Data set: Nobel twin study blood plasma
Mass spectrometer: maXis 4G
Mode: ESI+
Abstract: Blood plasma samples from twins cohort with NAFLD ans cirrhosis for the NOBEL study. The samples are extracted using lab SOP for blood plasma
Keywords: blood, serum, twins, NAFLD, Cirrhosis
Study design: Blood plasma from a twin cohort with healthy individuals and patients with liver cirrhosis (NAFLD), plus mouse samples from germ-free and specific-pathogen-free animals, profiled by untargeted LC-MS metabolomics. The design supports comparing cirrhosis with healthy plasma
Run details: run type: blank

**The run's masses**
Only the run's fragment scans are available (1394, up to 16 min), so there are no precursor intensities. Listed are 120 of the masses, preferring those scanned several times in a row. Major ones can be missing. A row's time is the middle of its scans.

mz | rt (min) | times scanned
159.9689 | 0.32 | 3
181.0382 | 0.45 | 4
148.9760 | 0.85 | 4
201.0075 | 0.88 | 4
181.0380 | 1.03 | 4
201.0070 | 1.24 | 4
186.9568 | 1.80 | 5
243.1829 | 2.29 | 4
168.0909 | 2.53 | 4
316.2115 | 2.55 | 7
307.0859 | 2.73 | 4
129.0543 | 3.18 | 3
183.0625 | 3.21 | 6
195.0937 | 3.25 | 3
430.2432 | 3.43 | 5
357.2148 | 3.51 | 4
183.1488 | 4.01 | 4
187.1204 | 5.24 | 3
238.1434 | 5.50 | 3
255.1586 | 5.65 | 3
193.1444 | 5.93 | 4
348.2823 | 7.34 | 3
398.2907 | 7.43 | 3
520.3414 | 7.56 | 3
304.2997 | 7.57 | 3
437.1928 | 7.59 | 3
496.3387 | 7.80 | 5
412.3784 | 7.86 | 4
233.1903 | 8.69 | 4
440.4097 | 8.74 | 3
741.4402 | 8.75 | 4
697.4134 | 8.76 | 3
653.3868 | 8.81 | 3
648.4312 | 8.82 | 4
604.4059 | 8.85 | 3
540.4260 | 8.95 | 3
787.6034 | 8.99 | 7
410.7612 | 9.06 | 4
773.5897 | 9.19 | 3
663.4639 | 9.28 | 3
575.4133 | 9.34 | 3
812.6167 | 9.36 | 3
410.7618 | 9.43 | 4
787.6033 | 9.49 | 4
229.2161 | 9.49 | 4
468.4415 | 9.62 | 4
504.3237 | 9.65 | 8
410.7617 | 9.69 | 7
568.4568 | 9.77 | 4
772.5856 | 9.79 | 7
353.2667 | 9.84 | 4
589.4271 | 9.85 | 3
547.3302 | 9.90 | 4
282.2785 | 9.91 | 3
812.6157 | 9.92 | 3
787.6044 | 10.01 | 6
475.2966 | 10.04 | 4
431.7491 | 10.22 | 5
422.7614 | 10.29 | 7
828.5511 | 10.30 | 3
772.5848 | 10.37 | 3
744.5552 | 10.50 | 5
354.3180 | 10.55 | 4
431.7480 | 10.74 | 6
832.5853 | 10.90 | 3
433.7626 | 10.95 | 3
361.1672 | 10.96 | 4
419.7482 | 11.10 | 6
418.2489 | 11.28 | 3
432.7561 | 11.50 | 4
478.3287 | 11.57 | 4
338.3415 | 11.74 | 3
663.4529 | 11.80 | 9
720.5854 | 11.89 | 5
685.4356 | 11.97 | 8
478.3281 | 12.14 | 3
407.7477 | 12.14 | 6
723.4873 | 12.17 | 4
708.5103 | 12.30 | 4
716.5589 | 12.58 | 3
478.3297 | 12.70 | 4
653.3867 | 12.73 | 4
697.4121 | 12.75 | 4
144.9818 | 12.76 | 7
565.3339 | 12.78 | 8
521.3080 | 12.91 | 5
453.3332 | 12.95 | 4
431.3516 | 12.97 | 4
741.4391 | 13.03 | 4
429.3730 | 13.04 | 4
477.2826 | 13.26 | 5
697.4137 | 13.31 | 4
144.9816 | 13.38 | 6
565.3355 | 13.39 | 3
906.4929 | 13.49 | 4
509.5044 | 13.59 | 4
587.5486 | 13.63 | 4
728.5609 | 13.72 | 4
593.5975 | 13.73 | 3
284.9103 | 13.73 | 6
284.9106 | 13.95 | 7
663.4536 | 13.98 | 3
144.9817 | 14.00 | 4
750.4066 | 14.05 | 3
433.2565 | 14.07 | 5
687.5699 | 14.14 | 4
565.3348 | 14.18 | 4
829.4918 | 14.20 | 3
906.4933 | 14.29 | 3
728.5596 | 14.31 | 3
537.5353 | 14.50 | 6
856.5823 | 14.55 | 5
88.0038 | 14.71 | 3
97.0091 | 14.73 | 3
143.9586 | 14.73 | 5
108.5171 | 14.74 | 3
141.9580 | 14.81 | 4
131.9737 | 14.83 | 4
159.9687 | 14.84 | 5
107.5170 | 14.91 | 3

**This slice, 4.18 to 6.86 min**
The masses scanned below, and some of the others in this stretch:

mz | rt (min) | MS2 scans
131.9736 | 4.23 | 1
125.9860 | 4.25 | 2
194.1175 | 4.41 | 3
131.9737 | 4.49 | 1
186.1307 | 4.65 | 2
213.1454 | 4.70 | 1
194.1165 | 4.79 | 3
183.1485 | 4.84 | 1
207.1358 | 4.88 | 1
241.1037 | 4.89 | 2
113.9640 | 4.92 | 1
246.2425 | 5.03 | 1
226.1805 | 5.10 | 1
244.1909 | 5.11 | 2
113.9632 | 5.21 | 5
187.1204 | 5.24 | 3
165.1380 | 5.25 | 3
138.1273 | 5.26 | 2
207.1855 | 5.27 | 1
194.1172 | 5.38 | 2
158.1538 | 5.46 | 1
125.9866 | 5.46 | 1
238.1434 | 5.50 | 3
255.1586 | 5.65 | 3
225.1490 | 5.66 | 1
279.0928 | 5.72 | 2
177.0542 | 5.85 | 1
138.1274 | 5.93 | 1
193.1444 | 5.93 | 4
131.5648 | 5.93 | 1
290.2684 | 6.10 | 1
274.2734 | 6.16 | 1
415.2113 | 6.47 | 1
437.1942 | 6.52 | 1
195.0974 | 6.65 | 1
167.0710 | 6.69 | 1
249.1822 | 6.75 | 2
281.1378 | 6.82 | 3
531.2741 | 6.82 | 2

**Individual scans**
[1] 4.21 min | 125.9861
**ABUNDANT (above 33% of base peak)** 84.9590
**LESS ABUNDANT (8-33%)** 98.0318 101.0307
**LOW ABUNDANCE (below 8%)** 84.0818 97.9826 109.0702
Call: Reads as inorganic or metal-containing ion. This scan alone may not settle the call. Estimated probability 0.66.

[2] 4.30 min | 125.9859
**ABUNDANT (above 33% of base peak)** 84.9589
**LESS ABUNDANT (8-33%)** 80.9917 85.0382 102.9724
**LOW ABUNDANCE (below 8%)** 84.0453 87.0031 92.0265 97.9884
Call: Probably not a sample metabolite as such: calcium adduct ion, CaC3H4NO2+. Estimated probability 0.65.

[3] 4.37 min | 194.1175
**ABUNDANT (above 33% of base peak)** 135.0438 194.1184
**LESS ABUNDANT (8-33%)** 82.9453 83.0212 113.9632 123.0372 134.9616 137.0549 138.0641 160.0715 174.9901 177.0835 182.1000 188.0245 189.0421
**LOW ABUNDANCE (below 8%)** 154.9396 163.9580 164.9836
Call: Ion formula probably C11H16NO2+.

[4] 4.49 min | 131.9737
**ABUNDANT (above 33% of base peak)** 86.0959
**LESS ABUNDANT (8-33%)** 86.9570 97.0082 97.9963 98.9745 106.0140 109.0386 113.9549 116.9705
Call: Probably not a sample metabolite as such: iron adduct ion, FeC2H6NO2+. This scan alone may not settle the call. Estimated probability 0.91.

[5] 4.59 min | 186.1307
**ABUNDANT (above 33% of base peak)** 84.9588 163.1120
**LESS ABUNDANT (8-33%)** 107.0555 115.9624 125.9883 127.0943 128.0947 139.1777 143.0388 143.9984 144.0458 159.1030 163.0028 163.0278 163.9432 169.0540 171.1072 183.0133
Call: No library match. No confident formula.

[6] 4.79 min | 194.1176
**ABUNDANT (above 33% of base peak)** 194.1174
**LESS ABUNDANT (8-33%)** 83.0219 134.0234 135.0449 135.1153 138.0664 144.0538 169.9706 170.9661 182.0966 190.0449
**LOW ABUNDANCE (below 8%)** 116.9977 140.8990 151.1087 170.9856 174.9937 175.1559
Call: Ion formula probably C11H16NO2+. This scan alone may not settle the call.

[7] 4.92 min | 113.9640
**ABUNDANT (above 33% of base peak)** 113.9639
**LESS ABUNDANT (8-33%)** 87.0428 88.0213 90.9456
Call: Reads as inorganic or metal-containing ion. This scan alone may not settle the call. Estimated probability 0.78.

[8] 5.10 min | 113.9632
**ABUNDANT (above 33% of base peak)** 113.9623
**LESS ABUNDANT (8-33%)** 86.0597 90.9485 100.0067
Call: Reads as inorganic or metal-containing ion. This scan alone may not settle the call. Estimated probability 0.78.

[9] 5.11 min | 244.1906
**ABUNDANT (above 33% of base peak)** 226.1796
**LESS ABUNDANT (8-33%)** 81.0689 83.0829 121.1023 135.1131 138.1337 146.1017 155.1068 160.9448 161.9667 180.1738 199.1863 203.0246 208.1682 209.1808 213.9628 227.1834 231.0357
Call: Tentatively N-Undecanoylglycine, CCCCCCCCCCC(=O)NCC(=O)O or a related isomer (C13H25NO3, [M+H]+). Estimated probability 0.57.
Possible structures for C13H25NO3 [M+H]+ (probability):
N-Undecanoylglycine, CCCCCCCCCCC(=O)NCC(=O)O, p=43%
something else, p=57%
Annotated peaks:
226.1796 C13H24NO2+ (H2O lost)
180.1738 C12H22N+ (CH2O2 + H2O lost)
155.1068 C9H15O2+ (C4H11NO lost)
81.0689 C6H9+

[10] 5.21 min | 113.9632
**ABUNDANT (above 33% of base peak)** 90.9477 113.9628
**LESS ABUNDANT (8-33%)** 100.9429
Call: Reads as inorganic or metal-containing ion. This scan alone may not settle the call. Estimated probability 0.78.

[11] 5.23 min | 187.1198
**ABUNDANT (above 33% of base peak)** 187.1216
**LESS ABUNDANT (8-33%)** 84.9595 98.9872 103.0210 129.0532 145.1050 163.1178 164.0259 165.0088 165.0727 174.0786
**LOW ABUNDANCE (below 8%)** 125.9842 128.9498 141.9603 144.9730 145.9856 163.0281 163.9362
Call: Ion formula probably C10H16N2Na+. Another ion of the same compound would help confirm this.

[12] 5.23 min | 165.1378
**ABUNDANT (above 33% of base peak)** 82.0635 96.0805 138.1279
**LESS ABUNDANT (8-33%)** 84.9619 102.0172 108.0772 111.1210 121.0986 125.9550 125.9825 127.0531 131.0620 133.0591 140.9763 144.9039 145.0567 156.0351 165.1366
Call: Ion formula probably C10H17N2+. This scan alone may not settle the call. Much of the strong signal is not assigned to this ion.

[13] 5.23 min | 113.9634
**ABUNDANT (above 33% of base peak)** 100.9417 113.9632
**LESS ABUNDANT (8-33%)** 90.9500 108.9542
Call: Probably not a sample metabolite as such: iron adduct ion, FeC2H4NO+. This scan alone may not settle the call. Estimated probability 0.94.

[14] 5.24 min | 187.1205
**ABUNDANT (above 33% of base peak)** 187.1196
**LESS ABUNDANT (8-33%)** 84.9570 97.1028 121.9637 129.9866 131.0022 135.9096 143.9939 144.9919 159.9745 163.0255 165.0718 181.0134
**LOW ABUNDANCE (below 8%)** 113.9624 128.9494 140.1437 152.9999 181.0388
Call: Ion formula probably C10H16N2Na+. Another ion of the same compound would help confirm this.

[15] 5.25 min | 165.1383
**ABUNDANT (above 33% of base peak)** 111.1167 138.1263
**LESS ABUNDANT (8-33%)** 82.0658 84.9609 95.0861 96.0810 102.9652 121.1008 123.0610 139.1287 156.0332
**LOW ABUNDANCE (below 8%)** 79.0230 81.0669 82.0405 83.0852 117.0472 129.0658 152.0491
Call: The ion is C10H17N2+. This scan alone may not settle the call.

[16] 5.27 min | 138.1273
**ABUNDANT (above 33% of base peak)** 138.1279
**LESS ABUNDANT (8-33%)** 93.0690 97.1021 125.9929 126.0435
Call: Ion formula probably C9H16N+. Estimated probability 0.87.
Annotated peaks:
138.1279 precursor
97.1021 C7H13+ (C2H3N lost)
93.0690 C7H9+ (C2H7N lost)

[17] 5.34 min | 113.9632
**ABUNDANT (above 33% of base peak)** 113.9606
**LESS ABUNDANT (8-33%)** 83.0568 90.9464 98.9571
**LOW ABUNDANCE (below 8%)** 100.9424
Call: Reads as inorganic or metal-containing ion. Estimated probability 0.65.

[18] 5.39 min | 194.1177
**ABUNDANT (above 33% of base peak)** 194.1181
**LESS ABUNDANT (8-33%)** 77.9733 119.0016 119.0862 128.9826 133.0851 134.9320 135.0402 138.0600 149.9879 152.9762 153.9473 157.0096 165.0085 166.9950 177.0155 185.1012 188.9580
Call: Ion formula probably C11H16NO2+. Much of the strong signal is not assigned to this ion.

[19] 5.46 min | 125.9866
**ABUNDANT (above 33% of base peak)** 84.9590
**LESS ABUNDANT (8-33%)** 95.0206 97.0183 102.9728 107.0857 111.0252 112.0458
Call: Ion formula probably C3H6Cl2N+. This scan alone may not settle the call. Much of the strong signal is not assigned to this ion.

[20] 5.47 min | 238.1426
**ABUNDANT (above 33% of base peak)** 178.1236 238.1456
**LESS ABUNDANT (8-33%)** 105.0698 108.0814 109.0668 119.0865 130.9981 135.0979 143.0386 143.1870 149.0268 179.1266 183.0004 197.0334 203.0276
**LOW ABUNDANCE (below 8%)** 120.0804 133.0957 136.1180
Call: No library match. No confident formula.

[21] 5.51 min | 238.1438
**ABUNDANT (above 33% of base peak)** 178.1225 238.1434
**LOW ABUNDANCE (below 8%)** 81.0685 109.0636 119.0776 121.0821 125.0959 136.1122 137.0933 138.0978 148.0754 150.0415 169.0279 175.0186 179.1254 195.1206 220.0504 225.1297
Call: Ion C13H20NO3+, likely [M+H]+ of C13H19NO3; structure open. This scan alone may not settle the call. Estimated probability 0.79.
Annotated peaks:
238.1434 precursor
178.1225 C11H16NO+ (C2H4O2 lost)
148.0754 C9H10NO+ (C4H10O2 lost)
136.1122 C9H14N+

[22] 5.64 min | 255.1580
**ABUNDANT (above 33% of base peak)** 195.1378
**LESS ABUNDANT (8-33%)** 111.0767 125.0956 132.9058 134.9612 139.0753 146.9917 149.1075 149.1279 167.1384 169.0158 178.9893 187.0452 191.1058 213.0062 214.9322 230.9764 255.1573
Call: Ion formula probably C14H23O4+. This scan alone may not settle the call. Estimated probability 0.79.
Annotated peaks:
255.1573 precursor
195.1378 C12H19O2+ (C2H4O2 lost)
191.1058 C12H15O2+
139.0753 C8H11O2+
125.0956 C8H13O+

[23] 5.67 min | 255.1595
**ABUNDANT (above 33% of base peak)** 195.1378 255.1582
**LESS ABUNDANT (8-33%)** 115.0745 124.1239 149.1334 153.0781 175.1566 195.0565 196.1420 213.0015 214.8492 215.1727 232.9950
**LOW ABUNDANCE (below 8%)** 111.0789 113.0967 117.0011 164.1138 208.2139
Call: Ion formula probably C14H23O4+. Estimated probability 0.65.
Annotated peaks:
255.1582 precursor
195.1378 C12H19O2+ (C2H4O2 lost)
149.1334 C11H17+
115.0745 C6H11O2+
113.0967 C7H13O+

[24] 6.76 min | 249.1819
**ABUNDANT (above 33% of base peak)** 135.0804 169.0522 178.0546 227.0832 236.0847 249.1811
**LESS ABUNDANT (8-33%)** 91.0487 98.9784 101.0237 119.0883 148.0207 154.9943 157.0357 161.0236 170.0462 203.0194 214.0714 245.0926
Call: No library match. No confident formula.

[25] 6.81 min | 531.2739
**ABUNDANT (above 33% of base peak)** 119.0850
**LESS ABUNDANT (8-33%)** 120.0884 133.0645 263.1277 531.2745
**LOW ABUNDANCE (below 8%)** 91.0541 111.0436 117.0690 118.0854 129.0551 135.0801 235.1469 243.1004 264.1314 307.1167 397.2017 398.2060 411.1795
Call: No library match. Candidate ion formulas, none certain: C25H43N2O8S+ 0.19.

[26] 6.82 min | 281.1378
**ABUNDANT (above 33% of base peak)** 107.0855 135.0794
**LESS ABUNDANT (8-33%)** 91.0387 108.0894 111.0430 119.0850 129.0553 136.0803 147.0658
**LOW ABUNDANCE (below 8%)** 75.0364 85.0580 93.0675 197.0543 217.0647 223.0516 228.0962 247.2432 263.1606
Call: The ion is C15H21O5+. This scan alone may not settle the call. Estimated probability 0.97.
Annotated peaks:
147.0658 C6H11O4+
135.0794 C9H11O+
129.0553 C6H9O3+
119.0850 C9H11+
107.0855 C8H11+
91.0387 C3H7O3+

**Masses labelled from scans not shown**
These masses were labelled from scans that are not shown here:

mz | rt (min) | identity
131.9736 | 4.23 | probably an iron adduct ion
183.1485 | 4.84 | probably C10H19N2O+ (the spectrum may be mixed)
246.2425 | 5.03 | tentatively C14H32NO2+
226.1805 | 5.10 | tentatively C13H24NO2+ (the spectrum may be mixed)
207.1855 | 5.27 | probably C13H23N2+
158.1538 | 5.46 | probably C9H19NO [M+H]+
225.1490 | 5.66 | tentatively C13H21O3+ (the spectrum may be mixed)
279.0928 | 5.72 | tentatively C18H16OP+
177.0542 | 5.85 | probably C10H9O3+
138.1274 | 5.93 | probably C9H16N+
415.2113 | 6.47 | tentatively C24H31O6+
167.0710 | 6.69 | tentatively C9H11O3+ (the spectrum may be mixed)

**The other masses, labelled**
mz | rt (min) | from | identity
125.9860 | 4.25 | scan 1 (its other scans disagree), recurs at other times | probably an inorganic or metal-containing ion (perhaps background, or a peak's tail)
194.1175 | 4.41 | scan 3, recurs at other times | tentatively C11H16NO2+ (perhaps background, or a peak's tail)
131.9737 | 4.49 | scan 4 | probably an iron adduct ion
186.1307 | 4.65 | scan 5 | unassigned
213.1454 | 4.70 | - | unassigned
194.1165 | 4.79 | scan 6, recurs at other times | tentatively C11H16NO2+ (perhaps background, or a peak's tail)
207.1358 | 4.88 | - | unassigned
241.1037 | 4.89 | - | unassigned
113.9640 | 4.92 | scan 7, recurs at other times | probably an inorganic or metal-containing ion (perhaps background, or a peak's tail)
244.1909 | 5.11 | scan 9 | tentatively N-Undecanoylglycine or an isomer, C13H25NO3 [M+H]+
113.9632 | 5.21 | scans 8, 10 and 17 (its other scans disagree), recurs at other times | probably an inorganic or metal-containing ion (perhaps background, or a peak's tail)
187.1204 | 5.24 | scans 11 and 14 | tentatively C10H16N2Na+
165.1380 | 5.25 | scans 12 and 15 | tentatively C10H17N2+ (the spectrum may be mixed)
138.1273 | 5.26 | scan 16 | tentatively C9H16N+
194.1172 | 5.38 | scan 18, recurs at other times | tentatively C11H16NO2+ (the spectrum may be mixed) (perhaps background, or a peak's tail)
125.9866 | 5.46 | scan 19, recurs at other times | tentatively C3H6Cl2N+ (the spectrum may be mixed) (perhaps background, or a peak's tail)
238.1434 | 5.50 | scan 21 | probably C13H19NO3 [M+H]+
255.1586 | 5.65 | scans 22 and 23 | tentatively C14H23O4+
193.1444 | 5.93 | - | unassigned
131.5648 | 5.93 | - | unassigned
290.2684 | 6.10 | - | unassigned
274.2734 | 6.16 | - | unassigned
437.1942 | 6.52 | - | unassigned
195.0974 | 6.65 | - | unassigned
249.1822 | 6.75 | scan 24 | unassigned
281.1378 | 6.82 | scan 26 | probably C15H21O5+
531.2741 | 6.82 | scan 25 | unassigned